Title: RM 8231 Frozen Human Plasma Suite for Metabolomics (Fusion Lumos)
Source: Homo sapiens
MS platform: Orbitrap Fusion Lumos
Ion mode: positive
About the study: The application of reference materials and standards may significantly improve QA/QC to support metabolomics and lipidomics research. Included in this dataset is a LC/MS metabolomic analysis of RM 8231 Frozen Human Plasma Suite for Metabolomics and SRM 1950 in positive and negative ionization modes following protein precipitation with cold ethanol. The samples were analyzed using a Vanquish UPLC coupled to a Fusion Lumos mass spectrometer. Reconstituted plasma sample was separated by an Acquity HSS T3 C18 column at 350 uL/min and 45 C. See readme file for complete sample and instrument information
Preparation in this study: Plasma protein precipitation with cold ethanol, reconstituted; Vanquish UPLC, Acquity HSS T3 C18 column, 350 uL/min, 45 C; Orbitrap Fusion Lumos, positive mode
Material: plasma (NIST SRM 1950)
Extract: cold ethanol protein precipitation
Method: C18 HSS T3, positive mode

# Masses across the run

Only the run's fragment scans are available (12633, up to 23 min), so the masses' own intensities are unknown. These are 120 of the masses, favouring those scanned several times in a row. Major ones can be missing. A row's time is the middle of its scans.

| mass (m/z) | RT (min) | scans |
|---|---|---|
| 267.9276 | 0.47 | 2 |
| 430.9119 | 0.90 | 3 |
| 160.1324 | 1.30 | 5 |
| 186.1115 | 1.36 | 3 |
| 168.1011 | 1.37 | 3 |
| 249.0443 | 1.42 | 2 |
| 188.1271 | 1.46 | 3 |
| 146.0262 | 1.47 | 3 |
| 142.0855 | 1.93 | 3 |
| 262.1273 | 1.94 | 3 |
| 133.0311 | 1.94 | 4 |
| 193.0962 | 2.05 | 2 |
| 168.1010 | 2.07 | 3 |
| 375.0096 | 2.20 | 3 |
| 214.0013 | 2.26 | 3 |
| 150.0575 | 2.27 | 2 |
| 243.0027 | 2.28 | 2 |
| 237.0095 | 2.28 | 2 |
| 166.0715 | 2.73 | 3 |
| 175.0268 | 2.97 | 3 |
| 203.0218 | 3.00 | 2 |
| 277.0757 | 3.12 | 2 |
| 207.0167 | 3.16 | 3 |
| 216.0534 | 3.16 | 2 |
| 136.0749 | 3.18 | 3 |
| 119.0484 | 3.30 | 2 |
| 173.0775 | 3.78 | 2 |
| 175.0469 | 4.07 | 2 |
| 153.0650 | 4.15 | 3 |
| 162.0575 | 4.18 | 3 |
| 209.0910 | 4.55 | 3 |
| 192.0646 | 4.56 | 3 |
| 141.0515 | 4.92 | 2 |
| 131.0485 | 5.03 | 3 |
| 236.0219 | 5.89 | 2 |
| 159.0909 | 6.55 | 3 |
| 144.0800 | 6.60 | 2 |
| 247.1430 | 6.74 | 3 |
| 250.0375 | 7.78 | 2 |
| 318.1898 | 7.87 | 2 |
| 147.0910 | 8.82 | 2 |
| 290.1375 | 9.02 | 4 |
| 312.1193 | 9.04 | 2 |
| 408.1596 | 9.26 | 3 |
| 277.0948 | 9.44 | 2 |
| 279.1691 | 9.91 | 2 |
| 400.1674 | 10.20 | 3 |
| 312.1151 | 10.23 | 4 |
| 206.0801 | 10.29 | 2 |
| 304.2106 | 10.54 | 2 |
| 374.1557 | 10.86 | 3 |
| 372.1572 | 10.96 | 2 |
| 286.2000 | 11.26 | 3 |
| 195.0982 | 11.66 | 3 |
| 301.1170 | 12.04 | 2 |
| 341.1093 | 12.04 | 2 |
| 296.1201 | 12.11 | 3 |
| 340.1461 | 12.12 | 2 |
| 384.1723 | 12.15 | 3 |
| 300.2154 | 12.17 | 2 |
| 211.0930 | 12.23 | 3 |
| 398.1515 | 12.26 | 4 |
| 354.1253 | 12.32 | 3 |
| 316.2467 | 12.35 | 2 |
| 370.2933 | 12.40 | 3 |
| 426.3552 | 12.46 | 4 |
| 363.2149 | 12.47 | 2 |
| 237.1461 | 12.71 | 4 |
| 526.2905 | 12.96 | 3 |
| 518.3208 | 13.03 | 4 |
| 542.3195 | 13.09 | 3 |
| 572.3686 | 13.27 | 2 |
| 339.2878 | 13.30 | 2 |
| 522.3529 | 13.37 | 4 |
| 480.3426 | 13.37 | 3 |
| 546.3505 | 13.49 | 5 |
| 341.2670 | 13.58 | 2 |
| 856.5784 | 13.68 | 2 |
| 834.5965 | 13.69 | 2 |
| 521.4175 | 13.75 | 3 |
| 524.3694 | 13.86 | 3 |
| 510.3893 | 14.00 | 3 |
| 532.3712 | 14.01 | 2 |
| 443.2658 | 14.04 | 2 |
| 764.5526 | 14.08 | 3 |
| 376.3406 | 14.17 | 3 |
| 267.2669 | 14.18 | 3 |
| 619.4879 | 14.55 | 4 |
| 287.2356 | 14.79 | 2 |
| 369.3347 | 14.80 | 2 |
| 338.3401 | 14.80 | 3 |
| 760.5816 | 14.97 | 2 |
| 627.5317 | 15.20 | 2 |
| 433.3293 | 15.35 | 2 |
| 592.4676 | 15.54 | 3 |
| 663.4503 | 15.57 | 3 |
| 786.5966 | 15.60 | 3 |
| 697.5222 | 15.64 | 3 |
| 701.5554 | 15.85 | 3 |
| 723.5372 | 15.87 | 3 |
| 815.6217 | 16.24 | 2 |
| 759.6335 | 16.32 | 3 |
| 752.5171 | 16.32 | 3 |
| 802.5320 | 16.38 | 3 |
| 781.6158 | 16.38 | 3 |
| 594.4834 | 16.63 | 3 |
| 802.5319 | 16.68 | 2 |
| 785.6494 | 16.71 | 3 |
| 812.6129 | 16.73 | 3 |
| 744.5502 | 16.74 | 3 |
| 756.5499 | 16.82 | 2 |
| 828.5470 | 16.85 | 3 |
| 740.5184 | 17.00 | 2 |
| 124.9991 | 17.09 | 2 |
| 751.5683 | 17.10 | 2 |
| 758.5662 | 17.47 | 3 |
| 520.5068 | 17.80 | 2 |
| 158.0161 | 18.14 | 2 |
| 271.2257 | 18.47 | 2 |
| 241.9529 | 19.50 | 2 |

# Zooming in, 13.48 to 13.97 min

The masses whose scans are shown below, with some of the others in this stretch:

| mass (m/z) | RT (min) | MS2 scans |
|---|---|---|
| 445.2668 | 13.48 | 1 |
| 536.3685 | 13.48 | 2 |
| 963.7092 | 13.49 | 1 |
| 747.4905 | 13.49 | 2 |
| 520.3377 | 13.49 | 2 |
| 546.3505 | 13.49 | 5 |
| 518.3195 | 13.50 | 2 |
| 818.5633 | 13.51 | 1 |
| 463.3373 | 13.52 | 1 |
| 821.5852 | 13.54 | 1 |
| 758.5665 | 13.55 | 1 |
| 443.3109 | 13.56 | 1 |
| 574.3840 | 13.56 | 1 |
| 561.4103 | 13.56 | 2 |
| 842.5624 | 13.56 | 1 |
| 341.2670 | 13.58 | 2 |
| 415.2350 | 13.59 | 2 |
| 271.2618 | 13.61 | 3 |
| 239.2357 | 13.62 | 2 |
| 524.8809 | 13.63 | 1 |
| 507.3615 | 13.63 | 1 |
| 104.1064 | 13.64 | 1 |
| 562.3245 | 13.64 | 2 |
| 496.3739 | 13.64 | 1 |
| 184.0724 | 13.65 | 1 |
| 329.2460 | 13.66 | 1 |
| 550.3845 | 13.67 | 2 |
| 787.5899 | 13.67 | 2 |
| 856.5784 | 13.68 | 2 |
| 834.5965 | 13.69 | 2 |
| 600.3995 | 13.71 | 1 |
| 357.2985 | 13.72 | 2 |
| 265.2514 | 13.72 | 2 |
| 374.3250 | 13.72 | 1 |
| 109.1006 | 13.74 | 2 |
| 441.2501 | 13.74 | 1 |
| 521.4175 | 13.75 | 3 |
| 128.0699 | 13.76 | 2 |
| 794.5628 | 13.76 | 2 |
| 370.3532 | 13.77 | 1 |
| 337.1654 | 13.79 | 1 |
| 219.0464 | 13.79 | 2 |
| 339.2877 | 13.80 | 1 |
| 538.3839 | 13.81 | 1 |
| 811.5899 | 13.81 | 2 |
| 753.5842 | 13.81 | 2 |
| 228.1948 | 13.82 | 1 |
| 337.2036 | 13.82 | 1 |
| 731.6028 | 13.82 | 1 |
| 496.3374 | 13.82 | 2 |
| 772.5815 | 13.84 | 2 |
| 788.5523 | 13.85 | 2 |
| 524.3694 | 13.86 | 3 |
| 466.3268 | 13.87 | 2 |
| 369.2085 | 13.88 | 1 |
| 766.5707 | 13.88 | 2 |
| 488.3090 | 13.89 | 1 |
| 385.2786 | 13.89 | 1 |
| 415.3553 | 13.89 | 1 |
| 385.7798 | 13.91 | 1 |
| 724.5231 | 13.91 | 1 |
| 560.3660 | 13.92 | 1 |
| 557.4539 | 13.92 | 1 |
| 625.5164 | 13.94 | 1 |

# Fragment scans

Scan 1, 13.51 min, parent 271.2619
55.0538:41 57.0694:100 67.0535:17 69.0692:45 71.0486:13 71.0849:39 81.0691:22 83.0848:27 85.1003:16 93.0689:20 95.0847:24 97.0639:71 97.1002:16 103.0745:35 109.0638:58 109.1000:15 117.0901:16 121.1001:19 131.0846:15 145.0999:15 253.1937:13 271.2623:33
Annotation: Ion C17H35O2+, likely [M+H]+ of C17H34O2; structure open.
Assigned peaks: 55.0538: C4H7+; 57.0694: C4H9+; 67.0535: C5H7+; 69.0692: C5H9+; 71.0486: C4H7O+; 71.0849: C5H11+; 81.0691: C6H9+; 83.0848: C6H11+; 85.1003: C6H13+; 93.0689: C7H9+; 95.0847: C7H11+; 97.0639: C6H9O+; 97.1002: C7H13+; 103.0745: C5H11O2+; 109.1000: C8H13+; 117.0901: C6H13O2+; 121.1001: C9H13+; 271.2623: C17H35O2+ (precursor)

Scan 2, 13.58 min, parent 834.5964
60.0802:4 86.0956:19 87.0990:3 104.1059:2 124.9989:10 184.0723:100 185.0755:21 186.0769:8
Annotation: Lipid: PC 40:6 (C48H84NO8P, [M+H]+). Only the total of carbons and double bonds is known.
Assigned peaks: 60.0802: C3H10N+; 86.0956: C5H12N+; 124.9989: C2H6O4P+; 184.0723: C5H15NO4P+

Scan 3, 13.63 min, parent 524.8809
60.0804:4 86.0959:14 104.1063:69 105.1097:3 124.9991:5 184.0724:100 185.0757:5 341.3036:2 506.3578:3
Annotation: Low-mass fragments fit 104.1063 C5H14NO+, 86.0959 C5H12N+. Commonly read as 104.1063 (choline), though other structures fit. Formula: undetermined. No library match.

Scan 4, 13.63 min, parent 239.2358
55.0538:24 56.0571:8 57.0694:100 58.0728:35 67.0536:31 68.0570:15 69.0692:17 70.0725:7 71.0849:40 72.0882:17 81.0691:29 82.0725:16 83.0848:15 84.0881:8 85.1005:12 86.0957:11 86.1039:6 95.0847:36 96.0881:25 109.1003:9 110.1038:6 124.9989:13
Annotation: Level 4: C16H31O+.
Assigned peaks: 55.0538: C4H7+; 57.0694: C4H9+; 67.0536: C5H7+; 69.0692: C5H9+; 71.0849: C5H11+; 81.0691: C6H9+; 83.0848: C6H11+; 85.1005: C6H13+; 95.0847: C7H11+; 109.1003: C8H13+

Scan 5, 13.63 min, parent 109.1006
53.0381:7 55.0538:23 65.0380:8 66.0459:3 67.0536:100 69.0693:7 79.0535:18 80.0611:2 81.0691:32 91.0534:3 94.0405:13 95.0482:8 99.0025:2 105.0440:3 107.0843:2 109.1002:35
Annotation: The ion is C8H13+.
Assigned peaks: 53.0381: C4H5+ (C4H8 lost); 55.0538: C4H7+ (C4H6 lost); 65.0380: C5H5+ (C3H8 lost); 67.0536: C5H7+ (C3H6 lost); 69.0693: C5H9+ (C3H4 lost); 79.0535: C6H7+ (C2H6 lost); 81.0691: C6H9+ (C2H4 lost); 109.1002: C8H13+ (precursor)

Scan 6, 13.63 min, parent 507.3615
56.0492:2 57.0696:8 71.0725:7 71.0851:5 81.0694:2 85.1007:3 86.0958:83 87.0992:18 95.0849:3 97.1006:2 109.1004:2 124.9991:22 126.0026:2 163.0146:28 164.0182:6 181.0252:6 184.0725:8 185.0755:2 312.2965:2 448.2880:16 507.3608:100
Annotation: Probably LPC O-18:2, C26H52NO6P, as [M+H]+. What was isolated is the M+1 isotope of that ion.

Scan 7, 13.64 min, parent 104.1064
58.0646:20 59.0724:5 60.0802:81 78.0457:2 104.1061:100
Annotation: The ion is C5H14NO+. May be an in-source fragment.
Assigned peaks: 58.0646: C3H8N+ (C2H6O lost); 60.0802: C3H10N+ (C2H4O lost); 104.1061: C5H14NO+ (precursor)

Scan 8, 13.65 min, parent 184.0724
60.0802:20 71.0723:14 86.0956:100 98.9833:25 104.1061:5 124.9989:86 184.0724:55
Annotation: The ion is C5H15NO4P+. May be an in-source fragment.
Assigned peaks: 60.0802: C3H10N+; 86.0956: C5H12N+ (H3PO4 lost); 98.9833: H4O4P+ (C5H11N lost); 104.1061: C5H14NO+ (HPO3 lost); 124.9989: C2H6O4P+ (C3H9N lost); 184.0724: C5H15NO4P+ (precursor)

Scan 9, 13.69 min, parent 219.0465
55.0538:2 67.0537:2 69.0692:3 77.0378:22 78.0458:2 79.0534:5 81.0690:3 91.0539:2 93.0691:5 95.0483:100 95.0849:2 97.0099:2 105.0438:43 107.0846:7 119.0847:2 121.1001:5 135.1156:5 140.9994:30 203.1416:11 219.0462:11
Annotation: Diphenylsulfone, O=S(=O)(c1ccccc1)c1ccccc1; C12H10O2S, [M+H]+. No standard was run.
Ranked candidates for C12H10O2S [M+H]+: Diphenylsulfone, O=S(=O)(c1ccccc1)c1ccccc1 0.94; something else 0.06
Assigned peaks: 77.0378: C6H5+ phenyl; 79.0534: C6H7+ (piece *c1ccccc1); 95.0483: C6H7O+; 140.9994: C6H5O2S+ (piece *S(=O)(=O)c1ccccc1); 219.0462: C12H11O2S+ (precursor)

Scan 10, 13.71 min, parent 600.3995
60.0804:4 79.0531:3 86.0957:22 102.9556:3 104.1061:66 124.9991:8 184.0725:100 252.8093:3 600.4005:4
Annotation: Lipid: LPC 24:4 (C32H58NO7P, [M+H]+).
Assigned peaks: 60.0804: C3H10N+; 86.0957: C5H12N+; 104.1061: C5H14NO+; 124.9991: C2H6O4P+; 184.0725: C5H15NO4P+; 600.4005: C32H59NO7P+ (precursor)

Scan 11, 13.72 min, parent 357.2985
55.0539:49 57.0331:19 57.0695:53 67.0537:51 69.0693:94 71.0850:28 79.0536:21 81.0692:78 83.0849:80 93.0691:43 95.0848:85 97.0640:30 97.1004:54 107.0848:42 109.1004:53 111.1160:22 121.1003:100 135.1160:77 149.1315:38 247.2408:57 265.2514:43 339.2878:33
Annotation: [M+H]+ of MG 18:1, C21H40O4.
Assigned peaks: 55.0539: C4H7+; 57.0331: C3H5O+; 57.0695: C4H9+; 67.0537: C5H7+; 69.0693: C5H9+; 71.0850: C5H11+; 79.0536: C6H7+; 81.0692: C6H9+; 83.0849: C6H11+; 93.0691: C7H9+; 95.0848: C7H11+; 97.0640: C6H9O+; 97.1004: C7H13+; 107.0848: C8H11+; 109.1004: C8H13+; 111.1160: C8H15+; 121.1003: C9H13+; 135.1160: C10H15+; 149.1315: C11H17+; 247.2408: C18H31+; 265.2514: C18H33O+ (C3H8O3 lost); 339.2878: C21H39O3+ (H2O lost)

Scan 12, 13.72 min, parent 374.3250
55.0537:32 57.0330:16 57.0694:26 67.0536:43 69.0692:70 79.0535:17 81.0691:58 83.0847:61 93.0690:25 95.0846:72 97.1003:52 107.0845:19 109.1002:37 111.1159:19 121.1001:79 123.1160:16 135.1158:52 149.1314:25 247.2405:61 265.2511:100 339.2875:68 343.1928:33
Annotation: Appears at about the same time as scan 11, and together they fit one molecule, C21H40O4, as [M+H]+ there and [M+NH4]+ here. Tentative: MG 18:1 (C21H40O4, [M+NH4]+).
Assigned peaks: 79.0535: C6H7+; 81.0691: C6H9+; 83.0847: C6H11+; 93.0690: C7H9+; 95.0846: C7H11+; 97.1003: C7H13+; 107.0845: C8H11+; 109.1002: C8H13+; 111.1159: C8H15+; 121.1001: C9H13+; 123.1160: C9H15+; 135.1158: C10H15+; 149.1314: C11H17+; 247.2405: C18H31+; 265.2511: C18H33O+; 339.2875: C21H39O3+ (H2O + NH3 lost)

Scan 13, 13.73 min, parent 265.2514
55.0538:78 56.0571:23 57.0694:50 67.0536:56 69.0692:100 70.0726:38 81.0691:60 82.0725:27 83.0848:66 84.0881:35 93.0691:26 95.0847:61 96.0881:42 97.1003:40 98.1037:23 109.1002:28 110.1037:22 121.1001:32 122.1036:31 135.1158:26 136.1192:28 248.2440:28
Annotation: The ion is C18H33O+.
Assigned peaks: 55.0538: C4H7+; 57.0694: C4H9+; 67.0536: C5H7+; 69.0692: C5H9+; 81.0691: C6H9+; 83.0848: C6H11+; 93.0691: C7H9+; 95.0847: C7H11+; 97.1003: C7H13+; 109.1002: C8H13+; 121.1001: C9H13+; 135.1158: C10H15+

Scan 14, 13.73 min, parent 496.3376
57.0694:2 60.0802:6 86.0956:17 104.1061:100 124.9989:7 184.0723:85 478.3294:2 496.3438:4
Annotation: lysophosphatidylcholine; LPC 16:0; C24H50NO7P; [M+H]+. The spectrum gives chain length, not branching or attachment site.
Assigned peaks: 60.0802: C3H10N+; 86.0956: C5H12N+; 104.1061: C5H14NO+; 124.9989: C2H6O4P+; 184.0723: C5H15NO4P+

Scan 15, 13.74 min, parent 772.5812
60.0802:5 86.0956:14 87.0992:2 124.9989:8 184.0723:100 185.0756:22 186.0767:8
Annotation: The ion is C43H83NO8P+.
Assigned peaks: 60.0802: C3H10N+; 86.0956: C5H12N+; 124.9989: C2H6O4P+; 184.0723: C5H15NO4P+

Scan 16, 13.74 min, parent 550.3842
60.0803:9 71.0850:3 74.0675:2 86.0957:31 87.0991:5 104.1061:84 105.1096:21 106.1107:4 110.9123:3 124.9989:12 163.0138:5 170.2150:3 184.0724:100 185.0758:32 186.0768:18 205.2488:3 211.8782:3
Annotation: Fragments are those of a lysophosphatidylcholine. Mass fits LPC 20:1, C28H56NO7P, as [M+H]+. Double-bond position and branching are not determined.
Assigned peaks: 60.0803: C3H10N+; 86.0957: C5H12N+; 104.1061: C5H14NO+; 124.9989: C2H6O4P+; 163.0138: C5H8O4P+; 184.0724: C5H15NO4P+

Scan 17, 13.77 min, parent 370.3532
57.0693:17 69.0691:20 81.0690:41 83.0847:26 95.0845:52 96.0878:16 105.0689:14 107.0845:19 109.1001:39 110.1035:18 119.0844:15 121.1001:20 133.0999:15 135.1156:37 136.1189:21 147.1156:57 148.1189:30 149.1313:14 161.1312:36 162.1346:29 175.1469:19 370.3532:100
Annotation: The ion is C27H45+. What was isolated is the M+1 isotope of that ion.

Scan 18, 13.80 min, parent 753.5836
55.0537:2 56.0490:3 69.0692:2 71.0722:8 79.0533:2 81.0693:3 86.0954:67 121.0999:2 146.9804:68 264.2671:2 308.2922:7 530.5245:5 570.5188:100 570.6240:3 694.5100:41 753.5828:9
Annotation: [M+Na]+ of SM 36:1;O2, C41H83N2O6P.
Assigned peaks: 86.0954: C5H12N+; 146.9804: C2H5NaO4P+; 308.2922: C20H38NO+; 694.5100: C38H74NNaO6P+ (C3H9N lost); 753.5828: C41H83N2NaO6P+ (precursor)

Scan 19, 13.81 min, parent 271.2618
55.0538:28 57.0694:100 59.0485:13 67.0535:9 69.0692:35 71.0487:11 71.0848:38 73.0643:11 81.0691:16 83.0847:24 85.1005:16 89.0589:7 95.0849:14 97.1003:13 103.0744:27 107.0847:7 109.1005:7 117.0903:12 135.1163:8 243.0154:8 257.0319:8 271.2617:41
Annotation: Ion C17H35O2+, likely [M+H]+ of C17H34O2; structure open.
Ranked candidates for C17H34O2 [M+H]+: Methyl hexadecanoate, CCCCCCCCCCCCCCCC(=O)OC 0.37; something else 0.63
Assigned peaks: 55.0538: C4H7+; 57.0694: C4H9+; 59.0485: C3H7O+; 67.0535: C5H7+; 69.0692: C5H9+; 71.0487: C4H7O+; 71.0848: C5H11+; 73.0643: C4H9O+; 81.0691: C6H9+; 83.0847: C6H11+; 85.1005: C6H13+; 95.0849: C7H11+; 97.1003: C7H13+; 103.0744: C5H11O2+; 107.0847: C8H11+; 109.1005: C8H13+; 117.0903: C6H13O2+; 135.1163: C10H15+; 271.2617: C17H35O2+ (precursor)

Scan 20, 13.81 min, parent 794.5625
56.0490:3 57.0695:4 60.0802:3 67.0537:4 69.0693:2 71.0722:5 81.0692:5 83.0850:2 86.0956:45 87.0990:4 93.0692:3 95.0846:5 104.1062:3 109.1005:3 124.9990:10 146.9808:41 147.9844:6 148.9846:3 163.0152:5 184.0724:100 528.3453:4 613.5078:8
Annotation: The ion is C43H82NNaO8P+. This ion alone may not settle the call.
Assigned peaks: 67.0537: C5H7+; 81.0692: C6H9+; 86.0956: C5H12N+; 95.0846: C7H11+; 146.9808: C2H5NaO4P+

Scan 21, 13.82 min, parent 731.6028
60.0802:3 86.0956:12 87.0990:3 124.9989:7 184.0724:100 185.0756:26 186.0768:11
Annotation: Elutes with scan 18, and the two masses fit one molecule, C41H83N2O6P, as [M+Na]+ there and [M+H]+ here. sphingomyelin; SM 36:1;O2; C41H83N2O6P; [M+H]+.
Assigned peaks: 86.0956: C5H12N+; 124.9989: C2H6O4P+; 184.0724: C5H15NO4P+

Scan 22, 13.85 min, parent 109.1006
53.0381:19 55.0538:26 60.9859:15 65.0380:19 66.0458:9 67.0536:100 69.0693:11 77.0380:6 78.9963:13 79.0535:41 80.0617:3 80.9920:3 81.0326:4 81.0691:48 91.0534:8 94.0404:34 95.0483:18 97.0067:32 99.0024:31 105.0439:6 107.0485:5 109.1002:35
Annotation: The ion is C8H13+.
Assigned peaks: 53.0381: C4H5+ (C4H8 lost); 55.0538: C4H7+ (C4H6 lost); 65.0380: C5H5+ (C3H8 lost); 67.0536: C5H7+ (C3H6 lost); 69.0693: C5H9+ (C3H4 lost); 79.0535: C6H7+ (C2H6 lost); 81.0691: C6H9+ (C2H4 lost); 109.1002: C8H13+ (precursor)

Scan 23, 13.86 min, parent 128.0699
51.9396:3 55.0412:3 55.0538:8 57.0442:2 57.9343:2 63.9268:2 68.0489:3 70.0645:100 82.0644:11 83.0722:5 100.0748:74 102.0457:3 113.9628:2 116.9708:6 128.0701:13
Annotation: The ion is C6H10NO2+.
Ranked candidates: 5,6,7,7a-tetrahydro-3H-pyrrolo[1,2-c][1,3]oxazol-1-one, O=C1OCN2CCCC12 as [M+H]+ 0.12; 1-(hydroxymethyl)pyrrolidine-2-carboxylic acid, O=C(O)C1CCCN1CO as [M+H-H2O]+ 0.08; something else 0.80
Assigned peaks: 55.0538: C4H7+ (C2H3NO2 lost); 70.0645: C4H8N+ (C2H2O2 lost); 82.0644: C5H8N+ (CH2O2 lost); 100.0748: C5H10NO+ (CO lost); 128.0701: C6H10NO2+ (precursor)

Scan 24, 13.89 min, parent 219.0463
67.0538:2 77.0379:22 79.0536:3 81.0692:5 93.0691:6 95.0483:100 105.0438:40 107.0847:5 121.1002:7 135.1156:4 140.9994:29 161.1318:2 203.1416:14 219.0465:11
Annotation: Diphenylsulfone, O=S(=O)(c1ccccc1)c1ccccc1; C12H10O2S, [M+H]+. No standard was run.
Ranked candidates for C12H10O2S [M+H]+: Diphenylsulfone, O=S(=O)(c1ccccc1)c1ccccc1 0.94; something else 0.06
Assigned peaks: 77.0379: C6H5+ phenyl; 95.0483: C6H7O+; 140.9994: C6H5O2S+ (piece *S(=O)(=O)c1ccccc1); 219.0465: C12H11O2S+ (precursor)

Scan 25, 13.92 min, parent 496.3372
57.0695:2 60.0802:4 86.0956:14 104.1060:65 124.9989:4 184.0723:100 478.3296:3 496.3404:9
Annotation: LPC 16:0, C24H50NO7P, [M+H]+; lysophosphatidylcholine by its class-specific fragments.
Assigned peaks: 60.0802: C3H10N+; 86.0956: C5H12N+; 104.1060: C5H14NO+; 124.9989: C2H6O4P+; 184.0723: C5H15NO4P+; 496.3404: C24H51NO7P+ (precursor)

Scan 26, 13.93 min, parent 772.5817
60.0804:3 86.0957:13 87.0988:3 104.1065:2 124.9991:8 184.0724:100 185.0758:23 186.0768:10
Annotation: The ion is C43H83NO8P+.
Assigned peaks: 86.0957: C5H12N+; 124.9991: C2H6O4P+; 184.0724: C5H15NO4P+

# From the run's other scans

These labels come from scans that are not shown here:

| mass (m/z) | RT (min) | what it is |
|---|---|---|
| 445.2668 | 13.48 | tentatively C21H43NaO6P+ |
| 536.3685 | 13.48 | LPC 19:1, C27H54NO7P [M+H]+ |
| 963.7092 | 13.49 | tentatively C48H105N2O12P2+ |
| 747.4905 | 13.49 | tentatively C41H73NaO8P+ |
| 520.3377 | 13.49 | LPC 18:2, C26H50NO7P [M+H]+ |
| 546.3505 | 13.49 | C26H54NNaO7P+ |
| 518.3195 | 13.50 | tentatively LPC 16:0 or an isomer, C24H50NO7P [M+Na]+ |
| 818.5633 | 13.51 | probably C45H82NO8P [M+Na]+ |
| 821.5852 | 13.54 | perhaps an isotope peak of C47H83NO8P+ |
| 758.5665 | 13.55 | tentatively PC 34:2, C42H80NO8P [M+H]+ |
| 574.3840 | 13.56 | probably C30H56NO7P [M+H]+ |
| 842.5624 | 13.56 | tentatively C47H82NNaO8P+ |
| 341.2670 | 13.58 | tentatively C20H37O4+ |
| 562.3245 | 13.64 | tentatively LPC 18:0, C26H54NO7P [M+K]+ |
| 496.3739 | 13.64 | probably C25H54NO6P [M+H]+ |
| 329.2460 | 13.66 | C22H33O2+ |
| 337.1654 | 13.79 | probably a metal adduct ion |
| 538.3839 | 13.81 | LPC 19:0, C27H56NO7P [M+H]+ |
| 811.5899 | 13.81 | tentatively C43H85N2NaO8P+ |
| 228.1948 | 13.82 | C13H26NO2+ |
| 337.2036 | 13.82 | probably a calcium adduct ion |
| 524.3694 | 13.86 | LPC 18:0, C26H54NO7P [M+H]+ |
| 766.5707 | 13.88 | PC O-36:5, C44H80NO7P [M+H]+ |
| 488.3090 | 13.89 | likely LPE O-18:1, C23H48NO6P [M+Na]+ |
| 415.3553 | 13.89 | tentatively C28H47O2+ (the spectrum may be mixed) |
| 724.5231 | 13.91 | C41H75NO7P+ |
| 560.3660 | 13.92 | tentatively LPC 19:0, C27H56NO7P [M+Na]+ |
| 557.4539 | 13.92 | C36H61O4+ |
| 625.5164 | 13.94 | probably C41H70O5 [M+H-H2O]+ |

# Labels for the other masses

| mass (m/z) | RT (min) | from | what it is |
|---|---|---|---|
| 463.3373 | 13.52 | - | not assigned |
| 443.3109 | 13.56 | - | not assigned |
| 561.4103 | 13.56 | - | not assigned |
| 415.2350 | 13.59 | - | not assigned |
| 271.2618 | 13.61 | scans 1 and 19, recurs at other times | probably C17H34O2 [M+H]+ (perhaps background, or a peak's tail) |
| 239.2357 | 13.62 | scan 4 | C16H31O+ |
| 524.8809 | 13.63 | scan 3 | not assigned |
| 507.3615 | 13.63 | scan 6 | perhaps an isotope peak of C26H53NO6P+ |
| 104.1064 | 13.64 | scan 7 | C5H14NO+ |
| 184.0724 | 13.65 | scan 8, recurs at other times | C5H15NO4P+ (perhaps background, or a peak's tail) |
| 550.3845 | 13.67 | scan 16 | LPC 20:1, C28H56NO7P [M+H]+ |
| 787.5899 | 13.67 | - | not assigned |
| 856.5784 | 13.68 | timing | probably [M+Na]+ of the molecule that gives 834.5965 (PC 40:6) |
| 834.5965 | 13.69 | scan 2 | PC 40:6, C48H84NO8P [M+H]+ |
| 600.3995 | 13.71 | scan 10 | LPC 24:4, C32H58NO7P [M+H]+ |
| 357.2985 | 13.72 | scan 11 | MG 18:1, C21H40O4 [M+H]+ |
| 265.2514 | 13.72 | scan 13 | C18H33O+ |
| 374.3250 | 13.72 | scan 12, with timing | probably [M+NH4]+ of the molecule that gives 357.2985 (MG 18:1) |
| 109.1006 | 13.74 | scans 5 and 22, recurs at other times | C8H13+ (perhaps background, or a peak's tail) |
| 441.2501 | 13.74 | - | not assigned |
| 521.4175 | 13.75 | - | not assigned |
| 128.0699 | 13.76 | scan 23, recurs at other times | C6H10NO2+ (perhaps background, or a peak's tail) |
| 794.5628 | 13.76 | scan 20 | probably C43H82NNaO8P+ |
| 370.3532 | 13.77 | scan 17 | perhaps an isotope peak of C27H45+ |
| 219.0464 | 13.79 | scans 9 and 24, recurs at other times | Diphenylsulfone, C12H10O2S [M+H]+, usually a lab contaminant (perhaps background, or a peak's tail) |
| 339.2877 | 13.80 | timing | probably [M+H-H2O]+ of the molecule that gives 357.2985 (MG 18:1) |
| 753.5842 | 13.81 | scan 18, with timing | probably [M+Na]+ of the molecule that gives 731.6028 (SM 36:1;O2) |
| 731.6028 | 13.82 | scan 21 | SM 36:1;O2, C41H83N2O6P [M+H]+ |
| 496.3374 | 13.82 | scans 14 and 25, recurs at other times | LPC 16:0, C24H50NO7P [M+H]+ (perhaps background, or a peak's tail) |
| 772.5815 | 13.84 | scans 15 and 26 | C43H83NO8P+ |
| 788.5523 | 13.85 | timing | probably [M+Na]+ of the molecule that gives 766.5707 (PC O-36:5) |
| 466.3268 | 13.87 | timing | probably [M+H]+ of the molecule that gives 488.3090 (likely LPE O-18:1) |
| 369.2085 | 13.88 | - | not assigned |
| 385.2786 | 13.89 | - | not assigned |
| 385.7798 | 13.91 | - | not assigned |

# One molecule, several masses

- At 13.69 min, 2 masses probably come from one molecule, PC 40:6 (C48H84NO8P): 834.5965 [M+H]+ and 856.5784 [M+Na]+.
- At 13.72 min, 3 masses probably come from one molecule, MG 18:1 (C21H40O4): 357.2985 [M+H]+, 374.3250 [M+NH4]+ and 339.2877 [M+H-H2O]+.
- At 13.82 min, 2 masses probably come from one molecule, SM 36:1;O2 (C41H83N2O6P): 731.6028 [M+H]+ and 753.5842 [M+Na]+.
- At 13.88 min, 2 masses probably come from one molecule, PC O-36:5 (C44H80NO7P): 766.5707 [M+H]+ and 788.5523 [M+Na]+.
- At 13.89 min, 2 masses probably come from one molecule, likely LPE O-18:1 (C23H48NO6P): 488.3090 [M+Na]+ and 466.3268 [M+H]+.